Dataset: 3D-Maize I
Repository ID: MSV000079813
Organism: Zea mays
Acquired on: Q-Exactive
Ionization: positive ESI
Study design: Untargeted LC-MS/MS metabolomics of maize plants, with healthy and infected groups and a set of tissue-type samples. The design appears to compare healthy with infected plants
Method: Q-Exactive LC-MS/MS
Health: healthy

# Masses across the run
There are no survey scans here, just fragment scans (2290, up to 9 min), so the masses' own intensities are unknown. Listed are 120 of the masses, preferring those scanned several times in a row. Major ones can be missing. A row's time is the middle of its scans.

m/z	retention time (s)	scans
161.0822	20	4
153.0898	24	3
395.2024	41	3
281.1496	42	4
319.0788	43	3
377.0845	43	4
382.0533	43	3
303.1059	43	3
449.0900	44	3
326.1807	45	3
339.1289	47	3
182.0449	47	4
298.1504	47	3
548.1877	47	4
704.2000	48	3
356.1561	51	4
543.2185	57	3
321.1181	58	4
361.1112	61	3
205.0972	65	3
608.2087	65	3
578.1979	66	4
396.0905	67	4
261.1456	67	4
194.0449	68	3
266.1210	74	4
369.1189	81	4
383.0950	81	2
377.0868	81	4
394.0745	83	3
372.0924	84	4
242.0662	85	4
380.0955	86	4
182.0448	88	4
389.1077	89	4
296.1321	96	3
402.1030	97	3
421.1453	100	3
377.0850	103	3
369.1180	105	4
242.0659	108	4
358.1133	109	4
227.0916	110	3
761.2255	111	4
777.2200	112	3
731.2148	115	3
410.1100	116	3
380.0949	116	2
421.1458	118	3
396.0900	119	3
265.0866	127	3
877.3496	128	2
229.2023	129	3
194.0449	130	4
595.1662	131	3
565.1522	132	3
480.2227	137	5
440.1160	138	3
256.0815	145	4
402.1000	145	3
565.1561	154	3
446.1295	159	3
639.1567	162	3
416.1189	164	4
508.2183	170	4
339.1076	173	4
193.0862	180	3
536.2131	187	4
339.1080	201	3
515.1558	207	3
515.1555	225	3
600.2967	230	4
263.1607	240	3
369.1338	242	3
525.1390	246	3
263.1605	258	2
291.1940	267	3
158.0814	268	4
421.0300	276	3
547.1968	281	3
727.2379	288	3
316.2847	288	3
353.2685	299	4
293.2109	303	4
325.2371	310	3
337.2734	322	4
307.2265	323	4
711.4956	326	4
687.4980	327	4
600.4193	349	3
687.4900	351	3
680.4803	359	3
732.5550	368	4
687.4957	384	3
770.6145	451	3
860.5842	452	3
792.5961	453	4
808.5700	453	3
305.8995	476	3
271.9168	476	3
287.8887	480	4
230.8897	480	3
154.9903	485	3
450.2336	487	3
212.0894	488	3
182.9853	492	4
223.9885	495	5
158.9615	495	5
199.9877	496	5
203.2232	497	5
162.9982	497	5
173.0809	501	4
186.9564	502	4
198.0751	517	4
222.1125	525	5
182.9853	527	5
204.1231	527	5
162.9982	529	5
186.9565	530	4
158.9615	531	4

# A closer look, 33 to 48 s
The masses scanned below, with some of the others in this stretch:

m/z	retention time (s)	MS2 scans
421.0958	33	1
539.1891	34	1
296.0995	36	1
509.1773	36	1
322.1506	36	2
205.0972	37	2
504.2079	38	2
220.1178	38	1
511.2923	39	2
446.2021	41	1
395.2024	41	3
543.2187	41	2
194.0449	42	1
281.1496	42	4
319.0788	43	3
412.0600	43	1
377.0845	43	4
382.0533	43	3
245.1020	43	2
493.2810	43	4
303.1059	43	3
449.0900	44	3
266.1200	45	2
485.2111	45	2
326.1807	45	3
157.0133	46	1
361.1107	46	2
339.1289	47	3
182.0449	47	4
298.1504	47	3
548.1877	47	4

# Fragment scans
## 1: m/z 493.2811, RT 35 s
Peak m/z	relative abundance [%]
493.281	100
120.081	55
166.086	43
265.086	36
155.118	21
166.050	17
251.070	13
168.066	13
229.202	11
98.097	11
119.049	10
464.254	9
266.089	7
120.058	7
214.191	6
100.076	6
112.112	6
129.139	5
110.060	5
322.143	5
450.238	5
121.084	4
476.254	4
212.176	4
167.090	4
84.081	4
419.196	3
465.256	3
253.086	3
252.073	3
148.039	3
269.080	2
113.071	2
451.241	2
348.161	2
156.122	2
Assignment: Tentative composition C28H37N4O4+.
Peaks: m/z 84.081 C5H10N+ | m/z 98.097 C6H12N+ | m/z 100.076 C5H10NO+ | m/z 110.060 C6H8NO+ | m/z 112.112 C7H14N+ | m/z 119.049 C8H7O+ | m/z 120.058 C8H8O+• | m/z 120.081 C8H10N+ | m/z 129.139 C7H17N2+ | m/z 148.039 C8H6NO2+ | m/z 155.118 C8H15N2O+ | m/z 166.050 C8H8NO3+ | m/z 166.086 C9H12NO2+ | m/z 168.066 C8H10NO3+ | m/z 212.176 C11H22N3O+ | m/z 214.191 C11H24N3O+ | m/z 229.202 C11H25N4O+ | m/z 251.070 C16H11O3+ | m/z 253.086 C16H13O3+ | m/z 265.086 C17H13O3+ | m/z 450.238 C26H32N3O4+ | m/z 464.254 C27H34N3O4+ | m/z 476.254 C28H34N3O4+ | m/z 493.281 C28H37N4O4+ precursor
Ranked candidates for C28H36N4O4 [M+H]+: O=C1C2c3cc(ccc3OC2c2ccc(O)cc2)C2CC(O)=NCCCN1CCCCNCCCN2 (0.19) | O=C1CC2NCCCNCCCCN(CCCN1)C(=O)C=Cc1ccc(O)c(c1)Oc1ccc2cc1 (0.12) | something else (0.69)

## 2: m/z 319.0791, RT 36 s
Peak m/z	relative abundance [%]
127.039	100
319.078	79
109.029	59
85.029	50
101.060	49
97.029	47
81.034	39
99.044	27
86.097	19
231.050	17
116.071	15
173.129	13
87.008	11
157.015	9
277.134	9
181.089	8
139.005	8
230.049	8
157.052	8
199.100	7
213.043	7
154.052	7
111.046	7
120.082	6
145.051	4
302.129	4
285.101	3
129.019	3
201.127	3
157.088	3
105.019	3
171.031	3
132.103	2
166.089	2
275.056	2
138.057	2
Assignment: Small ions: 127.039 C6H7O3+, 116.071 C5H10NO2+, 109.029 C6H5O2+, 101.060 C5H9O2+, 99.044 C5H7O2+, 97.029 C5H5O2+, 87.008 C3H3O3+, 86.097 C5H12N+, 85.029 C4H5O2+, 81.034 C5H5O+. Often a marker: 86.097 (leucine or isoleucine immonium); isomers are possible. No formula scored well. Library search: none.

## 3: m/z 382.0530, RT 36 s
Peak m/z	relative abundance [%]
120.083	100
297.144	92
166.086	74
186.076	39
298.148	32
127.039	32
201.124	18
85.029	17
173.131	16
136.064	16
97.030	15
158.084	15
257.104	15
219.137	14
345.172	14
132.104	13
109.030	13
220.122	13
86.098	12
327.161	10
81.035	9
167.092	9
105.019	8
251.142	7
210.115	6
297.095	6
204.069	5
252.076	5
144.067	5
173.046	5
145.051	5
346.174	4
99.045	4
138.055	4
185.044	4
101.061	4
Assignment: Small ions: 127.039 C6H7O3+, 85.029 C4H5O2+. No formula scored well. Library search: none.

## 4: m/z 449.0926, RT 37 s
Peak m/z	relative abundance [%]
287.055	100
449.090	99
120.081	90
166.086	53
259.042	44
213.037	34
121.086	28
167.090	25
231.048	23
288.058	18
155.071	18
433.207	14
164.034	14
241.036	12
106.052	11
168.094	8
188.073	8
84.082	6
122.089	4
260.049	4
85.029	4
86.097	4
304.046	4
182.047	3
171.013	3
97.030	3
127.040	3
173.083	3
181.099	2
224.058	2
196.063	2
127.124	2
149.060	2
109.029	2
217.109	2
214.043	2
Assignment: Small ions: 155.071 C8H11O3+, 120.081 C8H10N+. Often a marker: 120.081 (phenylalanine immonium); isomers are possible. No formula scored well. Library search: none.

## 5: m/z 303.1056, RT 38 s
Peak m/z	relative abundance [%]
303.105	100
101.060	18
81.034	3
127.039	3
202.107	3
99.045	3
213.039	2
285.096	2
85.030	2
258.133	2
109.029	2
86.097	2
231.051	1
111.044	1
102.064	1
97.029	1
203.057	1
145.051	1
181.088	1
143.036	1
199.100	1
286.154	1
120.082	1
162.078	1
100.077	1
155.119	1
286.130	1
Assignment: Mass differences fit H2O to 285.096. Small ions: 145.051 C7H5N4+, 127.039 C6H7O3+, 111.044 C6H7O2+, 109.029 C6H5O2+, 101.060 C5H9O2+, 99.045 C5H7O2+, 97.029 C5H5O2+, 86.097 C5H12N+, 81.034 C5H5O+. No formula scored well. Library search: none.

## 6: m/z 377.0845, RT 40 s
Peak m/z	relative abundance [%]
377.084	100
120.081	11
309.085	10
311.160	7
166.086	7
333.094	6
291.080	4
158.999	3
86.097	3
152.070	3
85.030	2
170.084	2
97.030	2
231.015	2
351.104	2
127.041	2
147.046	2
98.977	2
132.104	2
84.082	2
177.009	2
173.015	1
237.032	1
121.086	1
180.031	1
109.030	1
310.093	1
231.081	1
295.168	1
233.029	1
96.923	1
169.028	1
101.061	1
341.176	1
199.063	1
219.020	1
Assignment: Mass differences fit CO2 to 333.094. Small ions: 120.081 C8H10N+, 86.097 C5H12N+. Often a marker: 120.081 (phenylalanine immonium), 86.097 (leucine or isoleucine immonium); isomers are possible. No formula scored well. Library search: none.

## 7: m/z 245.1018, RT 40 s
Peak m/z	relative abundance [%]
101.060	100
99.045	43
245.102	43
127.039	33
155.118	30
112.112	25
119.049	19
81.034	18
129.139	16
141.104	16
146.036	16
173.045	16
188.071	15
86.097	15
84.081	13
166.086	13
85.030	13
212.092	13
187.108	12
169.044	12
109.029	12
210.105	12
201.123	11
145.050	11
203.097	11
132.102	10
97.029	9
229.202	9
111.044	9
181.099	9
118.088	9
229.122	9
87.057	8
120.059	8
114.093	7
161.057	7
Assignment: Mass differences fit C6H10O4 to 99.045. Small ions: 127.039 C6H7O3+, 111.044 C6H7O2+, 109.029 C6H5O2+, 101.060 C5H9O2+, 99.045 C5H7O2+, 97.029 C5H5O2+, 86.097 C5H12N+, 84.081 C5H10N+, 81.034 C5H5O+. No formula scored well. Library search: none.

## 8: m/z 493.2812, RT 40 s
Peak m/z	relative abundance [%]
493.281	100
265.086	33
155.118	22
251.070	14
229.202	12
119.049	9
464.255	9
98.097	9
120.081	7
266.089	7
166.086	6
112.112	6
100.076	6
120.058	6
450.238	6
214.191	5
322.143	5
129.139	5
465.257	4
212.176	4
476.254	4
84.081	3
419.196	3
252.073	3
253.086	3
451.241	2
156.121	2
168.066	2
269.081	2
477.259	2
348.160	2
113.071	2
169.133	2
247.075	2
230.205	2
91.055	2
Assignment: Likely formula C28H36N4O4 ([M+H]+, ion C28H37N4O4+).
Peaks: m/z 84.081 C5H10N+ | m/z 91.055 C7H7+ | m/z 98.097 C6H12N+ | m/z 100.076 C5H10NO+ | m/z 112.112 C7H14N+ | m/z 113.071 C5H9N2O+ | m/z 119.049 C8H7O+ | m/z 120.058 C8H8O+• | m/z 120.081 C8H10N+ | m/z 129.139 C7H17N2+ | m/z 155.118 C8H15N2O+ | m/z 166.086 C9H12NO2+ | m/z 168.066 C8H10NO3+ | m/z 169.133 C9H17N2O+ | m/z 212.176 C11H22N3O+ | m/z 214.191 C11H24N3O+ | m/z 229.202 C11H25N4O+ | m/z 247.075 C17H11O2+ | m/z 251.070 C16H11O3+ | m/z 253.086 C16H13O3+ | m/z 265.086 C17H13O3+ | m/z 269.081 C16H13O4+ | m/z 322.143 C18H18N4O2+• | m/z 348.160 C22H22NO3+ | m/z 419.196 C25H27N2O4+ | m/z 464.255 C27H34N3O4+ | m/z 476.254 C28H34N3O4+ | m/z 493.281 C28H37N4O4+ precursor
Ranked candidates for C28H36N4O4 [M+H]+: O=C1C2c3cc(ccc3OC2c2ccc(O)cc2)C2CC(O)=NCCCN1CCCCNCCCN2 (0.27) | O=C1CC2NCCCNCCCCN(CCCN1)C(=O)C=Cc1ccc(O)c(c1)Oc1ccc2cc1 (0.15) | O=C1CC2NCCCNCCCCN(CCCN1)C(=O)C1c3c(cccc32)OC1c1ccc(O)cc1 (0.14) | something else (0.44)

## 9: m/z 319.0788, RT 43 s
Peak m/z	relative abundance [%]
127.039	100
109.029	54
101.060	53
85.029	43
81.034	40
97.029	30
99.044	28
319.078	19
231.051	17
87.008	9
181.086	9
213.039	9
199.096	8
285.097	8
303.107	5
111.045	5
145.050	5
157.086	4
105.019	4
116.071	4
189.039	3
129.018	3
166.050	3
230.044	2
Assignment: Tentative composition C14H16NaO7+. Another ion of the same compound would help confirm this.
Peaks: m/z 81.034 C5H5O+ | m/z 85.029 C4H5O2+ | m/z 87.008 C3H3O3+ | m/z 97.029 C5H5O2+ | m/z 99.044 C5H7O2+ | m/z 101.060 C5H9O2+ | m/z 109.029 C6H5O2+ | m/z 111.045 C6H7O2+ | m/z 127.039 C6H7O3+ | m/z 145.050 C6H9O4+ | m/z 157.086 C8H13O3+ | m/z 181.086 C10H13O3+ | m/z 199.096 C10H15O4+ | m/z 213.039 C9H9O6+ | m/z 231.051 C9H11O7+ | m/z 319.078 C14H16NaO7+ precursor

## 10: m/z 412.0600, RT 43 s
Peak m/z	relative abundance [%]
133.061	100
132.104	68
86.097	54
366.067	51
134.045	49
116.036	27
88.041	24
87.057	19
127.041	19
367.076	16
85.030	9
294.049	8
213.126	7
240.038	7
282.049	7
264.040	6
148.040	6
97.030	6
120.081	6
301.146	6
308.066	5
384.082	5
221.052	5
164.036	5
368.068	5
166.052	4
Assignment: Small ions: 120.081 C8H10N+, 86.097 C5H12N+. Often a marker: 86.097 (leucine or isoleucine immonium); isomers are possible. No formula scored well. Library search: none.

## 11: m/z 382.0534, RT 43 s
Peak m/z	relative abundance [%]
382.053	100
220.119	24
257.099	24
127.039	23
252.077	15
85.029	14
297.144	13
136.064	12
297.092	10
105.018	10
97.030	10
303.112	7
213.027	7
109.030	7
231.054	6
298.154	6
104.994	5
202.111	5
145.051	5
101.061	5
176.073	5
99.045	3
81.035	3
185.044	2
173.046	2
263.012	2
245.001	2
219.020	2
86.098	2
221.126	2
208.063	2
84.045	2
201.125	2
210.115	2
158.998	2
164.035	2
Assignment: Small ions: 145.051 C7H5N4+, 127.039 C6H7O3+, 105.018 C3H5O4+, 85.029 C4H5O2+. No formula scored well. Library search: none.

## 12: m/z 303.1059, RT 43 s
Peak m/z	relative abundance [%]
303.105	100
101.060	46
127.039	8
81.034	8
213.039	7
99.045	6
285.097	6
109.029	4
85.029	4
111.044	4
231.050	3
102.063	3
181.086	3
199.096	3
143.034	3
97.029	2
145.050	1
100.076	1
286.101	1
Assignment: Likely formula C11H20O8 ([M+Na]+, ion C11H20NaO8+). Another ion of the same compound would help confirm this.
Peaks: m/z 81.034 C5H5O+ | m/z 85.029 C4H5O2+ | m/z 97.029 C5H5O2+ | m/z 99.045 C5H7O2+ | m/z 101.060 C5H9O2+ | m/z 109.029 C6H5O2+ | m/z 111.044 C6H7O2+ | m/z 127.039 C6H7O3+ | m/z 143.034 C6H7O4+ | m/z 181.086 C10H13O3+ | m/z 199.096 C10H15O4+ | m/z 303.105 C11H20NaO8+ precursor

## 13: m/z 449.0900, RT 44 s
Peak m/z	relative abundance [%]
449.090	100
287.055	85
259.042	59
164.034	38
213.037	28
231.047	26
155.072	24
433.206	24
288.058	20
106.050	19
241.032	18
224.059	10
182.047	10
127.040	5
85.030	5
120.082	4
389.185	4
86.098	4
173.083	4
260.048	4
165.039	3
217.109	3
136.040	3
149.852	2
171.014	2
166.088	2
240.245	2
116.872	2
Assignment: Tentative composition C15H22NaO14+. A better scan would help confirm this.

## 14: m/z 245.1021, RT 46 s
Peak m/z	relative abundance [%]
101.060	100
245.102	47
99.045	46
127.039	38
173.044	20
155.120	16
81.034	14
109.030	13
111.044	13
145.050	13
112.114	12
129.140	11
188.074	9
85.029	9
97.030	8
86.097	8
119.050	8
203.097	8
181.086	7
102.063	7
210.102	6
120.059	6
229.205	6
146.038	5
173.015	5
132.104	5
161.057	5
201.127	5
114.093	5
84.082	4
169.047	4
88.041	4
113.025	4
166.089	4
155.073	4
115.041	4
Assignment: Tentative composition C11H17O6+.
Peaks: m/z 81.034 C5H5O+ | m/z 85.029 C4H5O2+ | m/z 99.045 C5H7O2+ | m/z 101.060 C5H9O2+ | m/z 111.044 C6H7O2+ | m/z 119.050 C8H7O+ | m/z 127.039 C6H7O3+ | m/z 145.050 C6H9O4+ | m/z 173.044 C7H9O5+ | m/z 181.086 C10H13O3+ | m/z 245.102 C11H17O6+ precursor

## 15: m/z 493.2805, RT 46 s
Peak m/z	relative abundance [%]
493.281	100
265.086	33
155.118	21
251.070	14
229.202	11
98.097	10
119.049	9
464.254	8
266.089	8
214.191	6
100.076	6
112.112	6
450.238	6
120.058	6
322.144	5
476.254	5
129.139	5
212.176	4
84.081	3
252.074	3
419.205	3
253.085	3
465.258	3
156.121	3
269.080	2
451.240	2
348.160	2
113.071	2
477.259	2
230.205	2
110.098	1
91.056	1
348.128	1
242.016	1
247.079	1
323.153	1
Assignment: Tentatively O=C1C2c3cc(ccc3OC2c2ccc(O)cc2)C2CC(O)=NCCCN1CCCCNCCCN2 or a related isomer (C28H36N4O4, [M+H]+).
Peaks: m/z 84.081 C5H10N+ | m/z 98.097 C6H12N+ | m/z 100.076 C5H10NO+ | m/z 112.112 C7H14N+ | m/z 113.071 C5H9N2O+ | m/z 119.049 C8H7O+ | m/z 120.058 C8H8O+• | m/z 129.139 C7H17N2+ | m/z 155.118 C8H15N2O+ | m/z 212.176 C11H22N3O+ | m/z 214.191 C11H24N3O+ | m/z 229.202 C11H25N4O+ | m/z 251.070 C16H11O3+ | m/z 265.086 C17H13O3+ | m/z 322.144 C20H20NO3+ | m/z 348.160 C22H22NO3+ | m/z 464.254 C27H34N3O4+ | m/z 476.254 C28H34N3O4+ | m/z 493.281 C28H37N4O4+ precursor
Ranked candidates for C28H36N4O4 [M+H]+: O=C1C2c3cc(ccc3OC2c2ccc(O)cc2)C2CC(O)=NCCCN1CCCCNCCCN2 (0.35) | O=C1CC2NCCCNCCCCN(CCCN1)C(=O)C=Cc1ccc(O)c(c1)Oc1ccc2cc1 (0.12) | O=C1CC2NCCCNCCCCN(CCCN1)C(=O)C1c3c(cccc32)OC1c1ccc(O)cc1 (0.11) | O=C1CC2NCCCCNCCCN(CCCN1)C(=O)C1c3cc2ccc3OC1c1ccc(O)cc1 (0.06) | something else (0.36)

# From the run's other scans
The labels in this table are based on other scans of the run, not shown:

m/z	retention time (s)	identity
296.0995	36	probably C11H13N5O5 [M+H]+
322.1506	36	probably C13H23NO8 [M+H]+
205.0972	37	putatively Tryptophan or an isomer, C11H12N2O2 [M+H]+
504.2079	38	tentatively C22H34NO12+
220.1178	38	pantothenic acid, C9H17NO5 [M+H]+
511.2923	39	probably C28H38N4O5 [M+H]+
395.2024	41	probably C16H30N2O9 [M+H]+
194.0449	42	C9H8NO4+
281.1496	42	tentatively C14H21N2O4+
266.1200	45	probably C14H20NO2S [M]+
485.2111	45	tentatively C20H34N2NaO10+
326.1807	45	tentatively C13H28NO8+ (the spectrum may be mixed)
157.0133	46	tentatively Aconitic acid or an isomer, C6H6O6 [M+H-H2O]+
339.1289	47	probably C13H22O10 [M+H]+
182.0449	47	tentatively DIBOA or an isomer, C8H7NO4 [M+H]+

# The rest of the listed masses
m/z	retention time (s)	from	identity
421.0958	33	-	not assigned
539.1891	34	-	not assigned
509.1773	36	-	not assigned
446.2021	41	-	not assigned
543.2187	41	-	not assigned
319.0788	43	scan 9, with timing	tentatively C14H16NaO7+, though it may just be [M+K]+ of the molecule that gives 303.1059 (C11H20O8)
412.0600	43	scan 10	not assigned
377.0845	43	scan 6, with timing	probably [M+K]+ of the molecule that gives 339.1289 (C13H22O10)
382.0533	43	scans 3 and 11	not assigned
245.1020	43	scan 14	tentatively C11H17O6+
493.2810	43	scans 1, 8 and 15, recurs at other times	tentatively O=C1C2c3cc(ccc3OC2c2ccc(O)cc2)C2CC(O)=NCCCN1CCCCNCCCN2 or an isomer, C28H36N4O4 [M+H]+ (perhaps background, or a peak's tail)
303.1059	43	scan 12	probably C11H20O8 [M+Na]+
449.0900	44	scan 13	tentatively C15H22NaO14+
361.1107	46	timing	probably [M+Na]+ of the molecule that gives 339.1289 (C13H22O10)
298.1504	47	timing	probably [M+NH4]+ of the molecule that gives 303.1059 (C11H20O8)
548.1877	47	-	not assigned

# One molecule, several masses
- At 43 s, 2 masses probably come from one molecule, C11H20O8: 303.1059 [M+Na]+ and 298.1504 [M+NH4]+.
- At 47 s, 3 masses probably come from one molecule, C13H22O10: 339.1289 [M+H]+, 361.1107 [M+Na]+ and 377.0845 [M+K]+.